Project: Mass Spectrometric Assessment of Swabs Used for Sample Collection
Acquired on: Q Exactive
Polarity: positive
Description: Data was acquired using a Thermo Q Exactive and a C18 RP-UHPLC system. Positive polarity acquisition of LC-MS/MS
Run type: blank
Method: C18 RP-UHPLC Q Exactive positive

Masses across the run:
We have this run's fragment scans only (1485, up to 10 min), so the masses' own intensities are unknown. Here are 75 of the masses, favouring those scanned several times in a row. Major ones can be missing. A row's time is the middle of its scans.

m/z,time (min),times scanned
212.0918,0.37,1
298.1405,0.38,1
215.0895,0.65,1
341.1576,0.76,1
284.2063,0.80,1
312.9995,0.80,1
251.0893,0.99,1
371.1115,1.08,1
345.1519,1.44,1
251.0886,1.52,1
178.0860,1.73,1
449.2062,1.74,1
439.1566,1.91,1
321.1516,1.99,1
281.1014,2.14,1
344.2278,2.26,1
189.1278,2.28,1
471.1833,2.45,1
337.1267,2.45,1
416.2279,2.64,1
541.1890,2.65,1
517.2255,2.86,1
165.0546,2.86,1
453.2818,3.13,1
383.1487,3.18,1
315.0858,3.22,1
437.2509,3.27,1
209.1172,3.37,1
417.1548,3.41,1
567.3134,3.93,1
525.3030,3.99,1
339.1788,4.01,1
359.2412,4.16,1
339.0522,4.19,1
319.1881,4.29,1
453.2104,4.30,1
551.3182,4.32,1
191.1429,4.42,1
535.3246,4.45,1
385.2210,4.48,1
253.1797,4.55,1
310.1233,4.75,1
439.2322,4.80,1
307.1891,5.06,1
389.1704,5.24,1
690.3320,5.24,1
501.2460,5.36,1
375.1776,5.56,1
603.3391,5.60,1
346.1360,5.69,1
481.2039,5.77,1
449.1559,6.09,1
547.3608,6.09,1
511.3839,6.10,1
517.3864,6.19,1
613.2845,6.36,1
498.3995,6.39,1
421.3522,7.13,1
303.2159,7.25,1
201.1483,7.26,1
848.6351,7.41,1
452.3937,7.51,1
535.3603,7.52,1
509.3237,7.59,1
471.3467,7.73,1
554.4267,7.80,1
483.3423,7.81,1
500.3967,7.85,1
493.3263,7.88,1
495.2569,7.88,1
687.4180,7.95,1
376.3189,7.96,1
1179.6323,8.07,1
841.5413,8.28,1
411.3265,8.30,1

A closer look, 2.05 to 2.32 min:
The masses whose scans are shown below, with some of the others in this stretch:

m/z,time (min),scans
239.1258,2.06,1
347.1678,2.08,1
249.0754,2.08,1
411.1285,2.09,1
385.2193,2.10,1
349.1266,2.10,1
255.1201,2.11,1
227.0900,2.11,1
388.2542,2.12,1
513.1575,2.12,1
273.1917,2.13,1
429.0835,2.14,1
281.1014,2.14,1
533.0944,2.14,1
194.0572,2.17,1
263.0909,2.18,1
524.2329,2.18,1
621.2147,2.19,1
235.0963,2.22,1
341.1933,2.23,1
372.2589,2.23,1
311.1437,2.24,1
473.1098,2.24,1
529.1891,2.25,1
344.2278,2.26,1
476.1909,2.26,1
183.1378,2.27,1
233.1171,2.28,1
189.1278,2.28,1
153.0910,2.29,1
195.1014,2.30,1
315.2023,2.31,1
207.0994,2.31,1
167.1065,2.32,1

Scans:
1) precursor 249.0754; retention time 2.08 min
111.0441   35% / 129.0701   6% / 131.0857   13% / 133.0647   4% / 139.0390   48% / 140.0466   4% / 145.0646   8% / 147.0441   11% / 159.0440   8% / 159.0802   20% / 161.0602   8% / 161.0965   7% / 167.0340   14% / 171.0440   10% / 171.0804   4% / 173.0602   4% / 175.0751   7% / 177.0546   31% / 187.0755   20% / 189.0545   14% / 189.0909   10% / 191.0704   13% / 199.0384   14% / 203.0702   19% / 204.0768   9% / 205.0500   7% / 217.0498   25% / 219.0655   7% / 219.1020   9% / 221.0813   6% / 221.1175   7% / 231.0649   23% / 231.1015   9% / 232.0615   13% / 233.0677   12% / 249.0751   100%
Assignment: Composition C13H13O5+; not identified further. Estimated probability 0.99.
Assigned peaks: 111.0441: C6H7O2+ | 129.0701: C10H9+ | 131.0857: C10H11+ | 133.0647: C9H9O+ | 139.0390: C7H7O3+ | 145.0646: C10H9O+ | 147.0441: C9H7O2+ | 159.0440: C10H7O2+ (loss of C3H6O3) | 159.0802: C11H11O+ (loss of C2H2O4) | 161.0602: C10H9O2+ (loss of C3H4O3) | 161.0965: C11H13O+ (loss of C2O4) | 167.0340: C8H7O4+ (loss of C5H6O) | 171.0440: C11H7O2+ (loss of C2H6O3) | 171.0804: C12H11O+ (loss of CH2O4) | 173.0602: C11H9O2+ (loss of C2H4O3) | 175.0751: C11H11O2+ (loss of C2H2O3) | 177.0546: C10H9O3+ (loss of C3H4O2) | 187.0755: C12H11O2+ (loss of CH2O3) | 189.0545: C11H9O3+ (loss of C2H4O2) | 191.0704: C11H11O3+ (loss of C2H2O2) | 199.0384: C12H7O3+ | 203.0702: C12H11O3+ (loss of CH2O2) | 205.0500: C11H9O4+ (loss of C2H4O) | 217.0498: C12H9O4+ (loss of CH4O) | 219.0655: C12H11O4+ (loss of CH2O) | 221.0813: C12H13O4+ (loss of CO) | 231.0649: C13H11O4+ (loss of H2O) | 249.0751: C13H13O5+ (precursor)

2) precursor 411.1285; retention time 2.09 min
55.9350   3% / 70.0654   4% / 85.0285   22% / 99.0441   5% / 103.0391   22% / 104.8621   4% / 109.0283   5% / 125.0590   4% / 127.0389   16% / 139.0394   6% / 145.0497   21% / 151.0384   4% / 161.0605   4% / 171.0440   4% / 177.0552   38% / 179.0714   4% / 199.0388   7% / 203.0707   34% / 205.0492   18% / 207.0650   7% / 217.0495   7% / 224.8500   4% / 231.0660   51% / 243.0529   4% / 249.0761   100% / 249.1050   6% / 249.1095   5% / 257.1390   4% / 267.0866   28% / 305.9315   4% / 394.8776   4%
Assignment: Ion formula probably C19H23O10+. Estimated probability 0.87.
Assigned peaks: 85.0285: C4H5O2+ | 99.0441: C5H7O2+ | 103.0391: C4H7O3+ | 109.0283: C6H5O2+ | 127.0389: C6H7O3+ | 139.0394: C7H7O3+ | 145.0497: C6H9O4+ | 161.0605: C10H9O2+ | 177.0552: C10H9O3+ | 199.0388: C12H7O3+ | 203.0707: C12H11O3+ | 205.0492: C11H9O4+ | 207.0650: C11H11O4+ | 217.0495: C12H9O4+ | 231.0660: C13H11O4+ | 249.0761: C13H13O5+ | 267.0866: C13H15O6+

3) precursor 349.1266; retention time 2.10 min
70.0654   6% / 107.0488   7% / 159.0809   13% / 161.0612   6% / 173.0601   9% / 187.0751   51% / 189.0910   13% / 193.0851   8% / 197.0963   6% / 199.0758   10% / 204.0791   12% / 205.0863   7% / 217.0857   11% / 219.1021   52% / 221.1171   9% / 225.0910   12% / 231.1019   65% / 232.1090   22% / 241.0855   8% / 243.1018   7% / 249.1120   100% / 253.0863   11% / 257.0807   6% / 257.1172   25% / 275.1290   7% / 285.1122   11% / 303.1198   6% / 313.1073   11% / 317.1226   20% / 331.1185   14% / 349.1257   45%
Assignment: Composition C18H21O7+; not identified further. Estimated probability 0.95.
Assigned peaks: 107.0488: C7H7O+ | 159.0809: C11H11O+ | 173.0601: C11H9O2+ | 187.0751: C12H11O2+ | 189.0910: C12H13O2+ | 193.0851: C11H13O3+ | 197.0963: C14H13O+ | 199.0758: C13H11O2+ | 204.0791: C12H12O3+• | 205.0863: C12H13O3+ | 217.0857: C13H13O3+ | 219.1021: C13H15O3+ | 221.1171: C13H17O3+ | 225.0910: C15H13O2+ | 231.1019: C14H15O3+ | 232.1090: C14H16O3+• | 241.0855: C15H13O3+ | 243.1018: C15H15O3+ | 249.1120: C14H17O4+ | 253.0863: C16H13O3+ | 257.0807: C15H13O4+ (loss of C3H8O3) | 257.1172: C16H17O3+ (loss of C2H4O4) | 275.1290: C16H19O4+ (loss of C2H2O3) | 285.1122: C17H17O4+ (loss of CH2O2 + H2O) | 313.1073: C18H17O5+ (loss of 2 H2O) | 331.1185: C18H19O6+ (loss of H2O) | 349.1257: C18H21O7+ (precursor)

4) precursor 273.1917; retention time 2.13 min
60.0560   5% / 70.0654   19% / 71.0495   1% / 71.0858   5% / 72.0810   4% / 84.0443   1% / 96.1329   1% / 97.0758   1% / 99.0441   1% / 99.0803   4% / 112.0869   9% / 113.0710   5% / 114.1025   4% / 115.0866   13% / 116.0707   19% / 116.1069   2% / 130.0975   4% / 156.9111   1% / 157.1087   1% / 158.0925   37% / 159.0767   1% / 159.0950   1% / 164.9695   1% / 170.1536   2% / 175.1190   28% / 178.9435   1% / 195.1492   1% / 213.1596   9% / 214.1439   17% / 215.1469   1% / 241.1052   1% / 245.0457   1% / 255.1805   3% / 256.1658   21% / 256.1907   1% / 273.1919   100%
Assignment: [M+H]+ of Arg-C6:0 (C12H24N4O3); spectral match. CCCCCC(=O)NC(CCCNC(=N)N)C(=O)O.
Assigned peaks: 70.0654: C4H8N+ | 71.0495: C4H7O+ | 71.0858: C5H11+ from *CCCCC | 72.0810: C4H10N+ | 97.0758: C5H9N2+ | 99.0803: C6H11O+ from *C(=O)CCCCC | 112.0869: C5H10N3+ | 113.0710: C5H9N2O+ | 114.1025: C5H12N3+ | 115.0866: C5H11N2O+ | 116.0707: C5H10NO2+ | 116.1069: C6H14NO+ from *NC(=O)CCCCC | 130.0975: C5H12N3O+ | 157.1087: C6H13N4O+ | 158.0925: C6H12N3O2+ from *C(CCCNC(=N)N)C(=O)O | 159.0767: C6H11N2O3+ | 170.1536: C10H20NO+ | 175.1190: C6H15N4O2+ from *NC(CCCNC(=N)N)C(=O)O | 195.1492: C11H19N2O+ (loss of CH6N2O2) | 213.1596: C11H21N2O2+ (loss of CH4N2O) | 214.1439: C11H20NO3+ from *CCCC(NC(=O)CCCCC)C(=O)O | 256.1658: C12H22N3O3+ (loss of NH3) | 273.1919: C12H25N4O3+ (precursor)

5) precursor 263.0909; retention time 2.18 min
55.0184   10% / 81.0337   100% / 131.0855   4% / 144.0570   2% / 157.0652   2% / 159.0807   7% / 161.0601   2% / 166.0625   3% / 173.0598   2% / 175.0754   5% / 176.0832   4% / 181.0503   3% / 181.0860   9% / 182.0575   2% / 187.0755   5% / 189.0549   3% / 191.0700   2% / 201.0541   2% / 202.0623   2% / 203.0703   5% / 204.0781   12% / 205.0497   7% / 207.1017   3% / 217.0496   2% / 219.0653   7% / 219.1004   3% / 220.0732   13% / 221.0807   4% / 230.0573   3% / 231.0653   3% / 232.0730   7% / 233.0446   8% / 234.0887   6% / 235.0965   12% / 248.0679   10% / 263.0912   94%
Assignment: Composition C14H15O5+; not identified further. Estimated probability 0.99.
Assigned peaks: 55.0184: C3H3O+ | 81.0337: C5H5O+ | 131.0855: C10H11+ | 159.0807: C11H11O+ | 175.0754: C11H11O2+ (loss of C3H4O3) | 181.0860: C10H13O3+ (loss of C4H2O2) | 187.0755: C12H11O2+ (loss of C2H4O3) | 203.0703: C12H11O3+ (loss of C2H4O2) | 204.0781: C12H12O3+• | 205.0497: C11H9O4+ (loss of C3H6O) | 219.0653: C12H11O4+ (loss of C2H4O) | 220.0732: C12H12O4+• | 233.0446: C12H9O5+ (loss of C2H6) | 235.0965: C13H15O4+ (loss of CO) | 248.0679: C13H12O5+• | 263.0912: C14H15O5+ (precursor)

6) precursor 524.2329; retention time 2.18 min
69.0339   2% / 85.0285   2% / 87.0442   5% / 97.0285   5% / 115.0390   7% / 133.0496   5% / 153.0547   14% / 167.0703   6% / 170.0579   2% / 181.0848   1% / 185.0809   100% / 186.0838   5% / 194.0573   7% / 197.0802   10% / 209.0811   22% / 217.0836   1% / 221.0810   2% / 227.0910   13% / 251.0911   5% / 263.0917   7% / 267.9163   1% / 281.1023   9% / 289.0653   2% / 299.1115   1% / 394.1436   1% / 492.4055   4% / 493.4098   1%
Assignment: Ion C22H38NO13+, likely [M+NH4]+ of C22H34O13; structure open. Estimated probability 0.99.
Assigned peaks: 87.0442: C4H7O2+ | 97.0285: C5H5O2+ | 115.0390: C5H7O3+ | 133.0496: C5H9O4+ | 153.0547: C8H9O3+ | 167.0703: C9H11O3+ | 185.0809: C9H13O4+ | 197.0802: C10H13O4+ | 209.0811: C11H13O4+ | 227.0910: C11H15O5+ | 251.0911: C13H15O5+ | 263.0917: C14H15O5+ | 281.1023: C14H17O6+

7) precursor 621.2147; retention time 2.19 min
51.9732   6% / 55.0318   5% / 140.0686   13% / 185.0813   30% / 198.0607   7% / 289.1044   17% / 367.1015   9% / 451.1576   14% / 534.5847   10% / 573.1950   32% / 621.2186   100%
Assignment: Composition C28H38NaO14+; not identified further. Estimated probability 0.93.
Assigned peaks: 185.0813: C9H13O4+ | 289.1044: C14H18NaO5+ | 451.1576: C20H28NaO10+ | 573.1950: C27H34NaO12+ (loss of CH4O2) | 621.2186: C28H38NaO14+ (precursor)

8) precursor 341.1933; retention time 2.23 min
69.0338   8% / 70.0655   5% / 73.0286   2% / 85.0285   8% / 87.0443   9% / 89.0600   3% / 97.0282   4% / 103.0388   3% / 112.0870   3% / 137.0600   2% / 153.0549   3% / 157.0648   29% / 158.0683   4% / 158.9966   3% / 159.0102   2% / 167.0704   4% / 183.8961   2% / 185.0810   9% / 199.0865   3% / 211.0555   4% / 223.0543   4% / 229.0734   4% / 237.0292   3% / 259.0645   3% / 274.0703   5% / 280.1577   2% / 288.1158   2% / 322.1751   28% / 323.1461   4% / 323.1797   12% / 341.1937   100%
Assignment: By mass alone: 112.0870 C5H10N3+, 103.0388 C4H7O3+, 89.0600 C4H9O2+, 87.0443 C4H7O2+, 85.0285 C4H5O2+, 73.0286 C3H5O2+, 70.0655 C4H8N+, 69.0338 C4H5O+. Commonly read as 70.0655 (proline immonium), though other structures fit.

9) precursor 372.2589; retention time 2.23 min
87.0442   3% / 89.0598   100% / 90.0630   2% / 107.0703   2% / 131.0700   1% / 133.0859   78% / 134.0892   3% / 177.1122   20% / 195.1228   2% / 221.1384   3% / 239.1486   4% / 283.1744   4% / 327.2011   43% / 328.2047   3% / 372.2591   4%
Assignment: Ion C16H38NO8+, likely [M+NH4]+ of C16H34O8; structure open. Estimated probability 0.95. Class: Organooxygen compounds.
Assigned peaks: 89.0598: C4H9O2+ | 133.0859: C6H13O3+ | 177.1122: C8H17O4+ | 239.1486: C10H23O6+ | 327.2011: C14H31O8+ (loss of C2H7N) | 372.2591: C16H38NO8+ (precursor)
Structure candidates for C16H34O8 [M+NH4]+, most likely first: CCOCCOCCOCCOCCOCCOCCOCCO 0.20 | not listed 0.80

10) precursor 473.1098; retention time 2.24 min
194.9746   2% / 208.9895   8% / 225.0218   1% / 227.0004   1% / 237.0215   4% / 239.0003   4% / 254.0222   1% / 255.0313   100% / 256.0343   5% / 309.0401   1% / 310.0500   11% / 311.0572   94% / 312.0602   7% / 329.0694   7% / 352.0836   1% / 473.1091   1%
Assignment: Precursor loses C6H10O5 to 311.0572. Tentative formulas, best first: C20H25O11S+, score 0.41.

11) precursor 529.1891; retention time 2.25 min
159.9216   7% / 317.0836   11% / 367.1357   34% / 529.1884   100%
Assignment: Comes out with scan 6, and together they fit one molecule, C22H34O13, as [M+NH4]+ there and [M+Na]+ here. That would make the ion C22H34NaO13+.
Assigned peaks: 317.0836: C11H18NaO9+ | 367.1357: C16H24NaO8+ | 529.1884: C22H34NaO13+ (precursor)
Structure candidates for C22H34O13 [M+Na]+, most likely first: COc1ccc(CCOC2OC(COC3OC(CO)C(O)C(O)C3O)C(O)C(O)C2O)cc1OC 0.08 | COc1cc(CCCOC2OC(CO)C(O)C(O)C2O)ccc1OC1OC(CO)C(O)C(O)C1O 0.03 | not listed 0.89

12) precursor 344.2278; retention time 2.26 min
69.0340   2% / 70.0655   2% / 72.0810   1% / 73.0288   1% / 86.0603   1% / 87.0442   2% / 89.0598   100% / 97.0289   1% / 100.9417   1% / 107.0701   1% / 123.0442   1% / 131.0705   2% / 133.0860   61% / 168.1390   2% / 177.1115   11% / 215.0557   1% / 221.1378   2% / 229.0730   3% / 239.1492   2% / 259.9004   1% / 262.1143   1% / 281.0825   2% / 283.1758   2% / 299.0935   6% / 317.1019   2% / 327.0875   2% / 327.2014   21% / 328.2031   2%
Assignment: [M+NH4]+ of C14H30O8: heptaethylene glycol, OCCOCCOCCOCCOCCOCCOCCO. Estimated probability 0.95. Class: Organooxygen compounds.
Assigned peaks: 89.0598: C4H9O2+ from *CCOCCO | 133.0860: C6H13O3+ from *CCOCCOCCO | 177.1115: C8H17O4+ from *CCOCCOCCOCCO | 327.2014: C14H31O8+ (loss of NH3)
Structure candidates for C14H30O8 [M+NH4]+, most likely first: heptaethylene glycol, OCCOCCOCCOCCOCCOCCOCCO 0.95 | not listed 0.05

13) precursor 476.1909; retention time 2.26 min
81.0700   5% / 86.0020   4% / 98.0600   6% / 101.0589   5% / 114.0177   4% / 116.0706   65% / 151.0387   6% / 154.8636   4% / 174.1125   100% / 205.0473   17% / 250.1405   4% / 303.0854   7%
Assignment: By mass alone: 174.1125 C8H16NO3+, 116.0706 C5H10NO2+, 98.0600 C5H8NO+.

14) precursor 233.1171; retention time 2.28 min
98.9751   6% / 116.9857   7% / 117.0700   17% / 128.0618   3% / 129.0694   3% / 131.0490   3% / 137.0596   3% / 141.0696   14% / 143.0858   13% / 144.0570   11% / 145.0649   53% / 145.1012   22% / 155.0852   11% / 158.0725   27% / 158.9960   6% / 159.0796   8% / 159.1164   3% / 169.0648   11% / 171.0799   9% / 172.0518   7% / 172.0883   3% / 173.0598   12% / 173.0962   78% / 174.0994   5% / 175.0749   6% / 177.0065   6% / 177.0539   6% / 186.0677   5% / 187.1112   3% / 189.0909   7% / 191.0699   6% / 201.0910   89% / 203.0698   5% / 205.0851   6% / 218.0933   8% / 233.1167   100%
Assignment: Composition C14H17O3+; not identified further. Estimated probability 1.00.
Assigned peaks: 117.0700: C9H9+ | 141.0696: C11H9+ (loss of C3H8O3) | 143.0858: C11H11+ (loss of C3H6O3) | 144.0570: C10H8O+• | 145.0649: C10H9O+ (loss of C4H8O2) | 145.1012: C11H13+ (loss of C3H4O3) | 155.0852: C12H11+ (loss of C2H6O3) | 158.0725: C11H10O+• | 159.0796: C11H11O+ (loss of C3H6O2) | 169.0648: C12H9O+ | 171.0799: C12H11O+ (loss of C2H6O2) | 173.0598: C11H9O2+ (loss of C3H8O) | 173.0962: C12H13O+ (loss of C2H4O2) | 175.0749: C11H11O2+ (loss of C3H6O) | 177.0539: C10H9O3+ (loss of C4H8) | 189.0909: C12H13O2+ (loss of C2H4O) | 191.0699: C11H11O3+ (loss of C3H6) | 201.0910: C13H13O2+ (loss of CH4O) | 203.0698: C12H11O3+ (loss of C2H6) | 205.0851: C12H13O3+ (loss of C2H4) | 233.1167: C14H17O3+ (precursor)

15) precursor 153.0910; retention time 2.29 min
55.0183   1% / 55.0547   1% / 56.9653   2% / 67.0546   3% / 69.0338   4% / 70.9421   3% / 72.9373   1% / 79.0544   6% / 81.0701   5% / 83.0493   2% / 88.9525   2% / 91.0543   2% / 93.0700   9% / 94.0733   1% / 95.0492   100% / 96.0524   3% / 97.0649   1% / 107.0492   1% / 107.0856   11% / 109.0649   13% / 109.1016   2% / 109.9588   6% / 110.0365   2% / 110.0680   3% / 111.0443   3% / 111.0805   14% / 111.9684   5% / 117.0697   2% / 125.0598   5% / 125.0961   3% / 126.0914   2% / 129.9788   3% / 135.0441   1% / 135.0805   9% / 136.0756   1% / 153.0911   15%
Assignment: Composition C9H13O2+; not identified further. Estimated probability 1.00.
Assigned peaks: 69.0338: C4H5O+ (loss of C5H8O) | 79.0544: C6H7+ (loss of C3H6O2) | 81.0701: C6H9+ (loss of C3H4O2) | 93.0700: C7H9+ (loss of C2H4O2) | 95.0492: C6H7O+ (loss of C3H6O) | 107.0856: C8H11+ (loss of CH2O2) | 109.0649: C7H9O+ (loss of C2H4O) | 111.0805: C7H11O+ (loss of C2H2O) | 125.0598: C7H9O2+ (loss of C2H4) | 135.0805: C9H11O+ (loss of H2O) | 153.0911: C9H13O2+ (precursor)
Structure candidates for C9H12O2 [M+H]+, most likely first: 4-(5-methyl-2-furanyl)-2-butanone, CC(=O)CCc1ccc(C)o1 0.09 | 4-(2'-furyl-5'-methyl)-butan-2-one, CC(=O)CCCc1ccco1 0.06 | not listed 0.85

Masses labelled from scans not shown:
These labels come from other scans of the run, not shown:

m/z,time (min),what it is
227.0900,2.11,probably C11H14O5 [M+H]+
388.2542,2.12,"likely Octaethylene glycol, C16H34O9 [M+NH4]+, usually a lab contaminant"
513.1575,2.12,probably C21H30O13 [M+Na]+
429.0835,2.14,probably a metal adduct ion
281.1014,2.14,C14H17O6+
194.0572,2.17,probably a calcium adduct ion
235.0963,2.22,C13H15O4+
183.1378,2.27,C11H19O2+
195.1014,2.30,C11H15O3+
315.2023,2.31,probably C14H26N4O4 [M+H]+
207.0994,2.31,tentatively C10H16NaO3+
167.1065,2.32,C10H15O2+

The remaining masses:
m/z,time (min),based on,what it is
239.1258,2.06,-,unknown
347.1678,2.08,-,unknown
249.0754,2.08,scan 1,C13H13O5+
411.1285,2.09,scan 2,tentatively C19H23O10+
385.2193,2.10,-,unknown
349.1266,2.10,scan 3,C18H21O7+
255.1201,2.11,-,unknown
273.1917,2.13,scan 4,"putatively Arg-C6:0, C12H24N4O3 [M+H]+"
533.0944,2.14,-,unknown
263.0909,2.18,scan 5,C14H15O5+
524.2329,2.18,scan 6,probably C22H34O13 [M+NH4]+
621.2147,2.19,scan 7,C28H38NaO14+
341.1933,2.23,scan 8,unknown
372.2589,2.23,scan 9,"probably C16H34O8 [M+NH4]+, in a PEG-type series, so probably a contaminant"
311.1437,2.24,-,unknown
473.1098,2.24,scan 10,unknown
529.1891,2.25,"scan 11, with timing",probably [M+Na]+ of the molecule that gives 524.2329 (C22H34O13)
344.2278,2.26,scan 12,"heptaethylene glycol, C14H30O8 [M+NH4]+, usually a lab contaminant"
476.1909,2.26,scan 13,unknown
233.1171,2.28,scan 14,C14H17O3+
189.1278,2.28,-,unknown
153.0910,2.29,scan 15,C9H13O2+

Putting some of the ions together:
- At 2.18 min, 2 masses probably come from one molecule, C22H34O13: 524.2329 [M+NH4]+ and 529.1891 [M+Na]+.